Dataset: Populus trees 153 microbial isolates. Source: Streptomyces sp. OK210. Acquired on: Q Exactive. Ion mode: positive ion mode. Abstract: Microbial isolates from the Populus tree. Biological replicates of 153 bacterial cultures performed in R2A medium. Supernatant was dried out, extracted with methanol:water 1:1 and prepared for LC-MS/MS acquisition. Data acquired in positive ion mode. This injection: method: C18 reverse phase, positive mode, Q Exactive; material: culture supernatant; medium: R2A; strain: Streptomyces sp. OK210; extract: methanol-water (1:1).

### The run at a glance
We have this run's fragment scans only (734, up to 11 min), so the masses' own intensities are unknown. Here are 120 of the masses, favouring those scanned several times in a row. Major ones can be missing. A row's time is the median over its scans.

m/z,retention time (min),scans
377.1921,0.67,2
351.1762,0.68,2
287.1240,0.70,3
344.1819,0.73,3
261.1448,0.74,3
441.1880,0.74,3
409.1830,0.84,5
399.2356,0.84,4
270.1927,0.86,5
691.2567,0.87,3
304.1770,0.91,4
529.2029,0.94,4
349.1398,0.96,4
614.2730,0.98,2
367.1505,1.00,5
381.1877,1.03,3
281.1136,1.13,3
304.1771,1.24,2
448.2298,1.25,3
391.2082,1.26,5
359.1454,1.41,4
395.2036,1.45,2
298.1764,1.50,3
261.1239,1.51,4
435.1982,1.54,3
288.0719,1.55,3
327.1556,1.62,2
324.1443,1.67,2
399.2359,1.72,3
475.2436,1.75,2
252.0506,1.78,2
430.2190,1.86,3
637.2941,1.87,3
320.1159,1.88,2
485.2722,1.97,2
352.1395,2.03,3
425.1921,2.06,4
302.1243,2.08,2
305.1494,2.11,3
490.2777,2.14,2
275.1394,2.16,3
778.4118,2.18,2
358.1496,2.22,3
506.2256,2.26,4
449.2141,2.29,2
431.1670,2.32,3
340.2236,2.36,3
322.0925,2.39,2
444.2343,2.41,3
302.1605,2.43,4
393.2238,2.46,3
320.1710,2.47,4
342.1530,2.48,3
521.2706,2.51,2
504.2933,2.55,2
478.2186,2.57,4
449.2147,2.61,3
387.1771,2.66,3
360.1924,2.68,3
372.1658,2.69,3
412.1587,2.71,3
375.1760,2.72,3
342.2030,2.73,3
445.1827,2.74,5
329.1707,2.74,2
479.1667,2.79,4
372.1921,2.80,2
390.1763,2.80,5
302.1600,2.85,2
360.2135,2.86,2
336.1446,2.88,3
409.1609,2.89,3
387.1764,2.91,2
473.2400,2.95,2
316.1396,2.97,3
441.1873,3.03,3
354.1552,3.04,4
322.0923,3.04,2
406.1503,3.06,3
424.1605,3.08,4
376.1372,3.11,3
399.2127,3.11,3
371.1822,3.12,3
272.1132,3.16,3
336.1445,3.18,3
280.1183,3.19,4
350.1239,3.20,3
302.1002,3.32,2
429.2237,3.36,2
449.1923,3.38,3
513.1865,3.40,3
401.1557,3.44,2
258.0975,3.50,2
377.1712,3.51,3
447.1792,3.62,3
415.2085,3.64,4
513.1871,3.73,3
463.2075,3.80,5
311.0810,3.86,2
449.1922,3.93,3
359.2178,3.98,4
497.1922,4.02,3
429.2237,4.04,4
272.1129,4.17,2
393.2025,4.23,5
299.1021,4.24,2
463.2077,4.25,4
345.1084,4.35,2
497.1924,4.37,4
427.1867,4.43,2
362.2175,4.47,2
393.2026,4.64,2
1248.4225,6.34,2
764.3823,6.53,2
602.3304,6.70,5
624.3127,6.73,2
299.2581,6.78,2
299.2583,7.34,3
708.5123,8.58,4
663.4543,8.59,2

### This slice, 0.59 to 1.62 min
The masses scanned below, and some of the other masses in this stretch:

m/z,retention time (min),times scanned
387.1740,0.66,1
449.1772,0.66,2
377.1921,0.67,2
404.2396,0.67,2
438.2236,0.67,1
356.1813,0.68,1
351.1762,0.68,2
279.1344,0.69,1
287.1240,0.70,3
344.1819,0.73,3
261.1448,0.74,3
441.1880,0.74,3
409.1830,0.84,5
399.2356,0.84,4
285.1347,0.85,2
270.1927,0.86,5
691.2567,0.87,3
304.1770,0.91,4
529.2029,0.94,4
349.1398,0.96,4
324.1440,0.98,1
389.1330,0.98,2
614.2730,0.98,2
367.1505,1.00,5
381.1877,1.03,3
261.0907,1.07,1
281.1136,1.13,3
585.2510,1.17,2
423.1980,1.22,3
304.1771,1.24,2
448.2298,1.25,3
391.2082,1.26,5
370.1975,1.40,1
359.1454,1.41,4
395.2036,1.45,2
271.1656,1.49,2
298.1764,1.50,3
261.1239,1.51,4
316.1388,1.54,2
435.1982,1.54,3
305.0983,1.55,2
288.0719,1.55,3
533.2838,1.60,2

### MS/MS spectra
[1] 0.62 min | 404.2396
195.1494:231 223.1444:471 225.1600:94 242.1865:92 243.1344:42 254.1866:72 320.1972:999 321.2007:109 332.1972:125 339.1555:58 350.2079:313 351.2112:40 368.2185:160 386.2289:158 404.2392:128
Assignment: C18H34N3O7+; most likely C18H33N3O7 as [M+H]+. No structure assigned. (p = 0.81).
Peak formulas, by exact mass: 404.2392: C18H34N3O7+ (precursor); 386.2289: C18H32N3O6+; 368.2185: C18H30N3O5+; 350.2079: C18H28N3O4+; 332.1972: C18H26N3O3+; 320.1972: C17H26N3O3+; 254.1866: C13H24N3O2+; 243.1344: C11H19N2O4+; 242.1865: C12H24N3O2+; 225.1600: C12H21N2O2+; 223.1444: C12H19N2O2+; 195.1494: C11H19N2O+

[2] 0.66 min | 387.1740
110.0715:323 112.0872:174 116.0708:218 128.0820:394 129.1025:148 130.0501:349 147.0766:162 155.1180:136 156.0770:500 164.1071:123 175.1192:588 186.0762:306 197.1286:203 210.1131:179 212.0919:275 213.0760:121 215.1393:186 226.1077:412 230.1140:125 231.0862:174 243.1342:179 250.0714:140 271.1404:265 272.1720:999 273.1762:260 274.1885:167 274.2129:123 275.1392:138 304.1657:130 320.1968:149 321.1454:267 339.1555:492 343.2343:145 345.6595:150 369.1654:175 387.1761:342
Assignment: C15H28N2NaO8+; most likely C15H28N2O8 as [M+Na]+. No structure assigned. Another ion of the same compound would help confirm this. (p = 0.77).
Peak formulas, by exact mass: 387.1761: C15H28N2NaO8+ (precursor); 250.0714: C12H12NO5+; 243.1342: C11H19N2O4+; 231.0862: C10H15O6+; 226.1077: C11H16NO4+; 215.1393: C10H19N2O3+; 213.0760: C10H13O5+; 212.0919: C10H14NO4+; 210.1131: C11H16NO3+; 197.1286: C10H17N2O2+; 186.0762: C8H12NO4+; 164.1071: C10H14NO+; 155.1180: C8H15N2O+; 147.0766: C5H11N2O3+; 130.0501: C5H8NO3+; 129.1025: C6H13N2O+; 116.0708: C5H10NO2+

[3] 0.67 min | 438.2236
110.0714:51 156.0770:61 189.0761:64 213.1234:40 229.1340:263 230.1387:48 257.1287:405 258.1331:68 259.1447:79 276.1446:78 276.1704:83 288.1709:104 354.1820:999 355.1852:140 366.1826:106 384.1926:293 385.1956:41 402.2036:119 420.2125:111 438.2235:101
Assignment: C21H32N3O7+; most likely C21H31N3O7 as [M+H]+. No structure assigned. (p = 0.74).
Peak formulas, by exact mass: 438.2235: C21H32N3O7+ (precursor); 420.2125: C21H30N3O6+; 402.2036: C21H28N3O5+; 384.1926: C21H26N3O4+; 366.1826: C21H24N3O3+; 354.1820: C20H24N3O3+; 288.1709: C16H22N3O2+; 276.1704: C15H22N3O2+; 276.1446: C12H22NO6+; 259.1447: C15H19N2O2+; 257.1287: C15H17N2O2+; 229.1340: C14H17N2O+; 213.1234: C10H17N2O3+; 189.0761: C8H13O5+; 156.0770: C6H10N3O2+; 110.0714: C5H8N3+

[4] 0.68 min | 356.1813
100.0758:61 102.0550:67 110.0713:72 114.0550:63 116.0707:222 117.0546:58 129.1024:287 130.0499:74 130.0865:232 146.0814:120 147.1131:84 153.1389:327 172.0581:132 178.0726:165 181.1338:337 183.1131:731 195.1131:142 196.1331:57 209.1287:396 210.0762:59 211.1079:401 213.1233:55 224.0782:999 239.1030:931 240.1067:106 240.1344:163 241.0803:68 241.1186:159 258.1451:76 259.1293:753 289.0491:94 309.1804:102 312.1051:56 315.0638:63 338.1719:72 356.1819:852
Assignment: C16H26N3O6+; most likely C16H25N3O6 as [M+H]+. No structure assigned. (p = 0.97).
Peak formulas, by exact mass: 356.1819: C16H26N3O6+ (precursor); 338.1719: C16H24N3O5+; 259.1293: C11H19N2O5+; 258.1451: C11H20N3O4+; 241.1186: C11H17N2O4+; 240.1344: C11H18N3O3+; 239.1030: C11H15N2O4+; 213.1233: C10H17N2O3+; 211.1079: C10H15N2O3+; 210.0762: C10H12NO4+; 209.1287: C11H17N2O2+; 196.1331: C11H18NO2+; 195.1131: C10H15N2O2+; 183.1131: C9H15N2O2+; 181.1338: C10H17N2O+; 153.1389: C9H17N2+; 147.1131: C6H15N2O2+; 146.0814: C6H12NO3+; 130.0865: C6H12NO2+; 130.0499: C5H8NO3+; 129.1024: C6H13N2O+; 117.0546: C5H9O3+; 116.0707: C5H10NO2+; 114.0550: C5H8NO2+; 110.0713: C5H8N3+; 102.0550: C4H8NO2+; 100.0758: C5H10NO+

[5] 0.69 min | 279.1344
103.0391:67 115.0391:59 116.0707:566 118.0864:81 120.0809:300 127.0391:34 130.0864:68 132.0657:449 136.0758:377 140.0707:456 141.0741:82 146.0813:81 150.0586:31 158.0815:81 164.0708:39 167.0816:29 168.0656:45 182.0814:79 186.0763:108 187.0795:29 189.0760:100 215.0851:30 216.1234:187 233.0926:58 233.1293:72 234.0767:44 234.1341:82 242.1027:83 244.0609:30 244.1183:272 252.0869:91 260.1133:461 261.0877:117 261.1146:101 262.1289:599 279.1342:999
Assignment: Ion formula C14H19N2O4+; adduct and structure open. This scan alone may not settle the call. (p = 0.98).
Peak formulas, by exact mass: 279.1342: C14H19N2O4+ (precursor); 234.0767: C12H12NO4+; 233.1293: C13H17N2O2+; 233.0926: C12H13N2O3+; 186.0763: C8H12NO4+; 182.0814: C9H12NO3+; 168.0656: C8H10NO3+; 167.0816: C8H11N2O2+; 164.0708: C9H10NO2+; 158.0815: C7H12NO3+; 146.0813: C6H12NO3+; 140.0707: C7H10NO2+; 136.0758: C8H10NO+; 132.0657: C5H10NO3+; 130.0864: C6H12NO2+; 127.0391: C6H7O3+; 120.0809: C8H10N+; 118.0864: C5H12NO2+; 116.0707: C5H10NO2+; 115.0391: C5H7O3+; 103.0391: C4H7O3+

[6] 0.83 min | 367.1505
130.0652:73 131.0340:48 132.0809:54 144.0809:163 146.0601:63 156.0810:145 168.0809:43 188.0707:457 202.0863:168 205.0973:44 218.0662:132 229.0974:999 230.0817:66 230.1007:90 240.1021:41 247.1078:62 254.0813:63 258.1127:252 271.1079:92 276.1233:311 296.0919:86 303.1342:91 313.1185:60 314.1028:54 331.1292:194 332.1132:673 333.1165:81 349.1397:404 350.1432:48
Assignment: Likely 1-beta-D-Glucopyranosyl-L-tryptophan, NC(Cc1cn(C2OC(CO)C(O)C(O)C2O)c2ccccc12)C(=O)O or a close isomer (C17H22N2O7, [M+H]+). (p = 0.84).
Peak formulas, by exact mass: 349.1397: C17H21N2O6+; 332.1132: C17H18NO6+; 331.1292: C17H19N2O5+; 314.1028: C17H16NO5+; 313.1185: C17H17N2O4+; 303.1342: C16H19N2O4+; 296.0919: C17H14NO4+; 276.1233: C15H18NO4+; 271.1079: C15H15N2O3+; 258.1127: C15H16NO3+; 254.0813: C15H12NO3+; 247.1078: C13H15N2O3+; 240.1021: C15H14NO2+; 230.0817: C13H12NO3+; 229.0974: C13H13N2O2+; 218.0662: C8H12NO6+; 205.0973: C11H13N2O2+; 202.0863: C12H12NO2+; 188.0707: C11H10NO2+; 168.0809: C12H10N+; 156.0810: C11H10N+; 146.0601: C9H8NO+; 144.0809: C10H10N+; 132.0809: C9H10N+; 131.0340: C5H7O4+; 130.0652: C9H8N+

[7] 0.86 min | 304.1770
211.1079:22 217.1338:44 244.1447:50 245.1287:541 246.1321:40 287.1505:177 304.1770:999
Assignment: [M+H]+ of C15H21N5O2; a weak lead is N=C(N)NCCCC1NC(=O)C(Cc2ccccc2)NC1=O or something close to it. (p = 0.65).
Peak formulas, by exact mass: 304.1770: C15H22N5O2+ (precursor); 287.1505: C15H19N4O2+; 245.1287: C14H17N2O2+; 244.1447: C14H18N3O+; 217.1338: C13H17N2O+

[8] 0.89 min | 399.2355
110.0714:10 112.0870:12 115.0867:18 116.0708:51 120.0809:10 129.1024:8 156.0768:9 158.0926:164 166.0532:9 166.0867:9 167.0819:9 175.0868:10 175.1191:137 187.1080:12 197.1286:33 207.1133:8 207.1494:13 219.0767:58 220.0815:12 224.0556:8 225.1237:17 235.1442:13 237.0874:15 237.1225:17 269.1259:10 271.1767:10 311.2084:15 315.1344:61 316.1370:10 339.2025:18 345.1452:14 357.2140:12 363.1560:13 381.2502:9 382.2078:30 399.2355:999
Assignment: [M+H]+ of C17H30N6O5; a weak lead is CC(C)CC(NC(=O)C1CCC(=O)N1)C(=O)NC(CCCN=C(N)N)C(=O)O or something close to it. (p = 0.51).
Peak formulas, by exact mass: 399.2355: C17H31N6O5+ (precursor); 382.2078: C17H28N5O5+; 357.2140: C16H29N4O5+; 339.2025: C16H27N4O4+; 311.2084: C15H27N4O3+; 271.1767: C12H23N4O3+; 237.1225: C10H15N5O2+•; 237.0874: C11H13N2O4+; 235.1442: C13H19N2O2+; 225.1237: C11H17N2O3+; 224.0556: C10H10NO5+; 219.0767: C11H11N2O3+; 207.1494: C12H19N2O+; 207.1133: C11H15N2O2+; 197.1286: C10H17N2O2+; 187.1080: C8H15N2O3+; 175.1191: C6H15N4O2+; 175.0868: C10H11N2O+; 167.0819: C8H11N2O2+; 166.0867: C9H12NO2+; 158.0926: C6H12N3O2+; 156.0768: C6H10N3O2+; 129.1024: C6H13N2O+; 120.0809: C8H10N+; 116.0708: C5H10NO2+; 115.0867: C5H11N2O+; 112.0870: C5H10N3+; 110.0714: C5H8N3+
Candidates for C17H30N6O5 [M+H]+, with the chance of each: CC(C)CC(NC(=O)C1CCC(=O)N1)C(=O)NC(CCCN=C(N)N)C(=O)O 14%; none of these 86%

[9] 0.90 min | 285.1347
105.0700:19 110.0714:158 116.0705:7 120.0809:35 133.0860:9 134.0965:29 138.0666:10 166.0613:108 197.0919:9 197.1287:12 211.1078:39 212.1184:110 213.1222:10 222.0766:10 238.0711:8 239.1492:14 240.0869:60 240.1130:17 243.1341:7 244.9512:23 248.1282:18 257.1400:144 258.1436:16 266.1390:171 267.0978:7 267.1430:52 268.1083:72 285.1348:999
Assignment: Best ion formula, uncertain: C15H17N4O2+. (p = 0.70).
Peak formulas, by exact mass: 285.1348: C15H17N4O2+ (precursor); 268.1083: C15H14N3O2+; 257.1400: C14H17N4O+; 240.1130: C14H14N3O+; 212.1184: C13H14N3+; 166.0613: C7H8N3O2+; 138.0666: C6H8N3O+; 134.0965: C9H12N+; 120.0809: C8H10N+; 116.0705: C5H10NO2+; 110.0714: C5H8N3+; 105.0700: C8H9+
Candidates for C15H16N4O2 [M+H]+, with the chance of each: CYCLO(-HIS-PHE), O=C1NC(Cc2cnc[nH]2)C(=O)NC1Cc1ccccc1 34%; none of these 66%

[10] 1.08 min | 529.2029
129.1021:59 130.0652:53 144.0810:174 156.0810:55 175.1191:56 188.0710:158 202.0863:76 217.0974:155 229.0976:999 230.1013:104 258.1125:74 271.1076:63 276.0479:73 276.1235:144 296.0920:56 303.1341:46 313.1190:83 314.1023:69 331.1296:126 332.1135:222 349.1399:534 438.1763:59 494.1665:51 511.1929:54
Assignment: C23H33N2O12+; most likely C23H32N2O12 as [M+H]+. No structure assigned. (p = 0.97).
Peak formulas, by exact mass: 511.1929: C23H31N2O11+; 494.1665: C23H28NO11+; 438.1763: C21H28NO9+; 349.1399: C17H21N2O6+; 332.1135: C17H18NO6+; 331.1296: C17H19N2O5+; 303.1341: C16H19N2O4+; 276.1235: C15H18NO4+; 271.1076: C15H15N2O3+; 258.1125: C15H16NO3+; 229.0976: C13H13N2O2+; 217.0974: C12H13N2O2+; 202.0863: C12H12NO2+; 188.0710: C11H10NO2+; 156.0810: C11H10N+; 144.0810: C10H10N+; 130.0652: C9H8N+; 129.1021: C6H13N2O+

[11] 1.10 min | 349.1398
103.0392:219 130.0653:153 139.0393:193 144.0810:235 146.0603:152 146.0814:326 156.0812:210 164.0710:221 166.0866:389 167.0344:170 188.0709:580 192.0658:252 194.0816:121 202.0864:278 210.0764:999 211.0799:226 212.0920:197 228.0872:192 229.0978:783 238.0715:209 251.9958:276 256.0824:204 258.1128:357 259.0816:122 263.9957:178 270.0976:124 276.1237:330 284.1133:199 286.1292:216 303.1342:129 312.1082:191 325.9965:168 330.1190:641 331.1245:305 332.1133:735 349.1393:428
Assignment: This mass peaks at the same time as that of scan 6, and the two masses fit one molecule, C17H22N2O7, as [M+H]+ there and [M+H-H2O]+ here. The ion is then C17H21N2O6+.
Peak formulas, by exact mass: 349.1393: C17H21N2O6+ (precursor); 332.1133: C17H18NO6+; 303.1342: C16H19N2O4+; 284.1133: C13H18NO6+; 276.1237: C15H18NO4+; 270.0976: C12H16NO6+; 258.1128: C15H16NO3+; 256.0824: C11H14NO6+; 238.0715: C11H12NO5+; 229.0978: C13H13N2O2+; 228.0872: C10H14NO5+; 212.0920: C10H14NO4+; 210.0764: C10H12NO4+; 202.0864: C12H12NO2+; 194.0816: C10H12NO3+; 192.0658: C10H10NO3+; 188.0709: C11H10NO2+; 167.0344: C8H7O4+; 166.0866: C9H12NO2+; 164.0710: C9H10NO2+; 156.0812: C11H10N+; 146.0814: C6H12NO3+; 146.0603: C9H8NO+; 144.0810: C10H10N+; 139.0393: C7H7O3+; 130.0653: C9H8N+; 103.0392: C4H7O3+

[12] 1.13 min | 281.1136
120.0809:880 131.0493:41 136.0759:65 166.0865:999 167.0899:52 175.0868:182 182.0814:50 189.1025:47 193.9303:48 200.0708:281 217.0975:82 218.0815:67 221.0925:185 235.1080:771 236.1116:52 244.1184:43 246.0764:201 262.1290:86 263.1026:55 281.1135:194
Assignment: Neutral formula C13H16N2O5 ([M+H]+); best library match Asp-Phe, SMILES NC(CC(=O)O)C(O)=NC(Cc1ccccc1)C(=O)O.
Peak formulas, by exact mass: 281.1135: C13H17N2O5+ (precursor); 263.1026: C13H15N2O4+; 246.0764: C13H12NO4+; 235.1080: C12H15N2O3+; 221.0925: C11H13N2O3+ from *C(N)C(O)=NC(Cc1ccccc1)C(=O)O; 218.0815: C12H12NO3+; 217.0975: C12H13N2O2+; 200.0708: C12H10NO2+; 189.1025: C11H13N2O+; 175.0868: C10H11N2O+; 166.0865: C9H12NO2+; 131.0493: C9H7O+; 120.0809: C8H10N+ phenylalanine immonium

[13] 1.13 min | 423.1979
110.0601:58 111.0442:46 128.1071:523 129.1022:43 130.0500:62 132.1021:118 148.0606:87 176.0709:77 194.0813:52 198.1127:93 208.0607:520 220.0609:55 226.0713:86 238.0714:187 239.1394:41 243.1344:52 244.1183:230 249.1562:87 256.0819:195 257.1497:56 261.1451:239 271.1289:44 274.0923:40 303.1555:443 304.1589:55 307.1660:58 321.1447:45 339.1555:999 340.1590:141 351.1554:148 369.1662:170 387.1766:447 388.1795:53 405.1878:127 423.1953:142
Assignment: C17H31N2O10+; most likely C17H30N2O10 as [M+H]+. No structure assigned. (p = 0.98).
Peak formulas, by exact mass: 423.1953: C17H31N2O10+ (precursor); 405.1878: C17H29N2O9+; 387.1766: C17H27N2O8+; 369.1662: C17H25N2O7+; 351.1554: C17H23N2O6+; 339.1555: C16H23N2O6+; 321.1447: C16H21N2O5+; 307.1660: C16H23N2O4+; 303.1555: C13H23N2O6+; 274.0923: C11H16NO7+; 271.1289: C12H19N2O5+; 261.1451: C11H21N2O5+; 257.1497: C12H21N2O4+; 244.1183: C11H18NO5+; 243.1344: C11H19N2O4+; 239.1394: C12H19N2O3+; 226.0713: C10H12NO5+; 220.0609: C11H10NO4+; 208.0607: C10H10NO4+; 198.1127: C10H16NO3+; 194.0813: C10H12NO3+; 176.0709: C10H10NO2+; 148.0606: C5H10NO4+; 132.1021: C6H14NO2+; 130.0500: C5H8NO3+; 129.1022: C6H13N2O+; 128.1071: C7H14NO+; 111.0442: C6H7O2+; 110.0601: C6H8NO+

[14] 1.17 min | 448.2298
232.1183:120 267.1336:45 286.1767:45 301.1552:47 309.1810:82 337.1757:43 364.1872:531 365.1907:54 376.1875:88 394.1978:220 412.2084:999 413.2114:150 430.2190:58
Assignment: C19H34N3O9+; most likely C19H33N3O9 as [M+H]+. No structure assigned. (p = 0.96). Class: Carboxylic acids and derivatives.
Peak formulas, by exact mass: 430.2190: C19H32N3O8+; 412.2084: C19H30N3O7+; 394.1978: C19H28N3O6+; 376.1875: C19H26N3O5+; 364.1872: C18H26N3O5+; 337.1757: C17H25N2O5+; 309.1810: C16H25N2O4+; 301.1552: C17H21N2O3+; 286.1767: C13H24N3O4+; 267.1336: C13H19N2O4+; 232.1183: C10H18NO5+

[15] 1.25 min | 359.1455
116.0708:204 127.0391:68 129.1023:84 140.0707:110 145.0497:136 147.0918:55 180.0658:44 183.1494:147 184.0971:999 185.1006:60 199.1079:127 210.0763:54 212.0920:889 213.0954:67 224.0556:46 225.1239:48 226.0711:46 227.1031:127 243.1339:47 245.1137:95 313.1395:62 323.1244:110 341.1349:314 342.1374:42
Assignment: C15H23N2O8+; most likely C15H22N2O8 as [M+H]+. No structure assigned. (p = 0.98).
Peak formulas, by exact mass: 341.1349: C15H21N2O7+; 323.1244: C15H19N2O6+; 313.1395: C14H21N2O6+; 245.1137: C10H17N2O5+; 243.1339: C11H19N2O4+; 227.1031: C10H15N2O4+; 226.0711: C10H12NO5+; 225.1239: C11H17N2O3+; 224.0556: C10H10NO5+; 212.0920: C10H14NO4+; 210.0763: C10H12NO4+; 199.1079: C9H15N2O3+; 184.0971: C9H14NO3+; 183.1494: C10H19N2O+; 180.0658: C9H10NO3+; 147.0918: C9H11N2+; 145.0497: C6H9O4+; 140.0707: C7H10NO2+; 129.1023: C6H13N2O+; 127.0391: C6H7O3+; 116.0708: C5H10NO2+

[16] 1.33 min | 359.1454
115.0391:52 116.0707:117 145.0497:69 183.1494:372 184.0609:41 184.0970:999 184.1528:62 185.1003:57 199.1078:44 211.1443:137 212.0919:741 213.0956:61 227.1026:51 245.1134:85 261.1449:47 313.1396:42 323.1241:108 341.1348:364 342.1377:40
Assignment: C15H23N2O8+; most likely C15H22N2O8 as [M+H]+. No structure assigned. (p = 0.99). Class: Carboxylic acids and derivatives.
Peak formulas, by exact mass: 341.1348: C15H21N2O7+; 323.1241: C15H19N2O6+; 313.1396: C14H21N2O6+; 261.1449: C11H21N2O5+; 245.1134: C10H17N2O5+; 227.1026: C10H15N2O4+; 212.0919: C10H14NO4+; 211.1443: C11H19N2O2+; 199.1078: C9H15N2O3+; 184.0970: C9H14NO3+; 184.0609: C8H10NO4+; 183.1494: C10H19N2O+; 145.0497: C6H9O4+; 116.0707: C5H10NO2+; 115.0391: C5H7O3+

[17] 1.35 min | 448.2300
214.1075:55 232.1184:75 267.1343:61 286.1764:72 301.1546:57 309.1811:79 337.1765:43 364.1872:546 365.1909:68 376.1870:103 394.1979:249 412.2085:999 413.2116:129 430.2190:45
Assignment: C19H34N3O9+; most likely C19H33N3O9 as [M+H]+. No structure assigned. (p = 0.96). Class: Carboxylic acids and derivatives.
Peak formulas, by exact mass: 430.2190: C19H32N3O8+; 412.2085: C19H30N3O7+; 394.1979: C19H28N3O6+; 376.1870: C19H26N3O5+; 364.1872: C18H26N3O5+; 337.1765: C17H25N2O5+; 309.1811: C16H25N2O4+; 301.1546: C17H21N2O3+; 286.1764: C13H24N3O4+; 267.1343: C13H19N2O4+; 232.1184: C10H18NO5+; 214.1075: C10H16NO4+

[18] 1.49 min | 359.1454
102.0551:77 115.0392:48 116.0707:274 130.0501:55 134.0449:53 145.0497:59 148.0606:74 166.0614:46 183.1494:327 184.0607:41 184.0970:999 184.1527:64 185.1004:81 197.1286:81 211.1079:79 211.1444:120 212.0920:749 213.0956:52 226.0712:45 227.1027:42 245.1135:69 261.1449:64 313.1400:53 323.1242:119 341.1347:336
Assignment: C15H23N2O8+; most likely C15H22N2O8 as [M+H]+. No structure assigned. (p = 0.99). Class: Carboxylic acids and derivatives.
Peak formulas, by exact mass: 341.1347: C15H21N2O7+; 323.1242: C15H19N2O6+; 313.1400: C14H21N2O6+; 261.1449: C11H21N2O5+; 245.1135: C10H17N2O5+; 227.1027: C10H15N2O4+; 226.0712: C10H12NO5+; 212.0920: C10H14NO4+; 211.1444: C11H19N2O2+; 211.1079: C10H15N2O3+; 197.1286: C10H17N2O2+; 184.0970: C9H14NO3+; 184.0607: C8H10NO4+; 183.1494: C10H19N2O+; 148.0606: C5H10NO4+; 145.0497: C6H9O4+; 134.0449: C4H8NO4+; 130.0501: C5H8NO3+; 116.0707: C5H10NO2+; 115.0392: C5H7O3+; 102.0551: C4H8NO2+

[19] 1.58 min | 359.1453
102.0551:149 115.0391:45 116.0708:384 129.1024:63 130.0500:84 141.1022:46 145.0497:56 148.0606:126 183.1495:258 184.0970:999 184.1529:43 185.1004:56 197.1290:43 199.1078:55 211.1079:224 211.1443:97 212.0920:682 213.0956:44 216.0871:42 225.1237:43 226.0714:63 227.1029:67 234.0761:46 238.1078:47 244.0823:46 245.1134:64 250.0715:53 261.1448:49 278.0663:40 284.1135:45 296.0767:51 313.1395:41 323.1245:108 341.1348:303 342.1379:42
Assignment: C15H23N2O8+; most likely C15H22N2O8 as [M+H]+. No structure assigned. (p = 0.98).
Peak formulas, by exact mass: 341.1348: C15H21N2O7+; 323.1245: C15H19N2O6+; 313.1395: C14H21N2O6+; 296.0767: C13H14NO7+; 284.1135: C13H18NO6+; 278.0663: C13H12NO6+; 261.1448: C11H21N2O5+; 250.0715: C12H12NO5+; 245.1134: C10H17N2O5+; 244.0823: C10H14NO6+; 238.1078: C12H16NO4+; 234.0761: C12H12NO4+; 227.1029: C10H15N2O4+; 226.0714: C10H12NO5+; 225.1237: C11H17N2O3+; 216.0871: C9H14NO5+; 212.0920: C10H14NO4+; 211.1443: C11H19N2O2+; 211.1079: C10H15N2O3+; 199.1078: C9H15N2O3+; 197.1290: C10H17N2O2+; 184.0970: C9H14NO3+; 183.1495: C10H19N2O+; 148.0606: C5H10NO4+; 145.0497: C6H9O4+; 141.1022: C7H13N2O+; 130.0500: C5H8NO3+; 129.1024: C6H13N2O+; 116.0708: C5H10NO2+; 115.0391: C5H7O3+; 102.0551: C4H8NO2+

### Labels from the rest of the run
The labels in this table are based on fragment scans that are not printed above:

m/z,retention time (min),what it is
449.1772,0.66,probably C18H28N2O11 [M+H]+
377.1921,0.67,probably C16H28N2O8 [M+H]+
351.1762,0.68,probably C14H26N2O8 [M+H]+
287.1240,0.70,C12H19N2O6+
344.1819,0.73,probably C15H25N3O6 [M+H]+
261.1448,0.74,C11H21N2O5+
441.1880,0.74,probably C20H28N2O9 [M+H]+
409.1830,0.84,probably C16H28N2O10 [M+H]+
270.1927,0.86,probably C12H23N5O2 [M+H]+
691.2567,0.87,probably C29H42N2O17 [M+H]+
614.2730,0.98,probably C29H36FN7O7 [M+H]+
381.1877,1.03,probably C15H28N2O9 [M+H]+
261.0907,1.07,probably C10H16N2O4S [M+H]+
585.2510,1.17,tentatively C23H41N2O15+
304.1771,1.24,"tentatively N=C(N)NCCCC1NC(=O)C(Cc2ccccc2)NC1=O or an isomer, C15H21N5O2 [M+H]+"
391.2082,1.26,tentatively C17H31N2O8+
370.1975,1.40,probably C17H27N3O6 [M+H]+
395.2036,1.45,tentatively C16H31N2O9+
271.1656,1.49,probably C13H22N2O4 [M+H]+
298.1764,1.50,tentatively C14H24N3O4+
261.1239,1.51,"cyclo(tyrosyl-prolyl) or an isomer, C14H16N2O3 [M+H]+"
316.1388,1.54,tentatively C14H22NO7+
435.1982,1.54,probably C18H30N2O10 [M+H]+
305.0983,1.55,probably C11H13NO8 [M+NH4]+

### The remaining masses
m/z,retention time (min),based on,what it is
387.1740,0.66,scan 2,probably C15H28N2O8 [M+Na]+
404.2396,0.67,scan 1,probably C18H33N3O7 [M+H]+
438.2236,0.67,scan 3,probably C21H31N3O7 [M+H]+
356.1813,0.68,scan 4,probably C16H25N3O6 [M+H]+
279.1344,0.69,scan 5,probably C14H19N2O4+
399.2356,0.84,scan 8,"tentatively CC(C)CC(NC(=O)C1CCC(=O)N1)C(=O)NC(CCCN=C(N)N)C(=O)O or an isomer, C17H30N6O5 [M+H]+"
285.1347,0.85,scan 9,tentatively C15H17N4O2+
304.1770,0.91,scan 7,"tentatively N=C(N)NCCCC1NC(=O)C(Cc2ccccc2)NC1=O or an isomer, C15H21N5O2 [M+H]+"
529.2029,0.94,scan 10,probably C23H32N2O12 [M+H]+
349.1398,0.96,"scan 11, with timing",probably [M+H-H2O]+ of the molecule that gives 367.1505 (likely 1-beta-D-Glucopyranosyl-L-tryptophan or an isomer)
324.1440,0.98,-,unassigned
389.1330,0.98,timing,probably [M+Na]+ of the molecule that gives 367.1505 (likely 1-beta-D-Glucopyranosyl-L-tryptophan or an isomer)
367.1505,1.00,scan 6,"likely 1-beta-D-Glucopyranosyl-L-tryptophan or an isomer, C17H22N2O7 [M+H]+"
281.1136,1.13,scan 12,"putatively Asp-Phe, C13H16N2O5 [M+H]+"
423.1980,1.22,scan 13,probably C17H30N2O10 [M+H]+
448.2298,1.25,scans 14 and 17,probably C19H33N3O9 [M+H]+
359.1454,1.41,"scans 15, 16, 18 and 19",probably C15H22N2O8 [M+H]+
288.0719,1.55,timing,probably [M+H]+ of the molecule that gives 305.0983 (C11H13NO8)
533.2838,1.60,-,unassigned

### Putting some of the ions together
- At 1.00 min, 3 masses probably come from one molecule, likely 1-beta-D-Glucopyranosyl-L-tryptophan or an isomer (C17H22N2O7): 367.1505 [M+H]+, 389.1330 [M+Na]+ and 349.1398 [M+H-H2O]+.
- At 1.55 min, 2 masses probably come from one molecule, C11H13NO8: 305.0983 [M+NH4]+ and 288.0719 [M+H]+.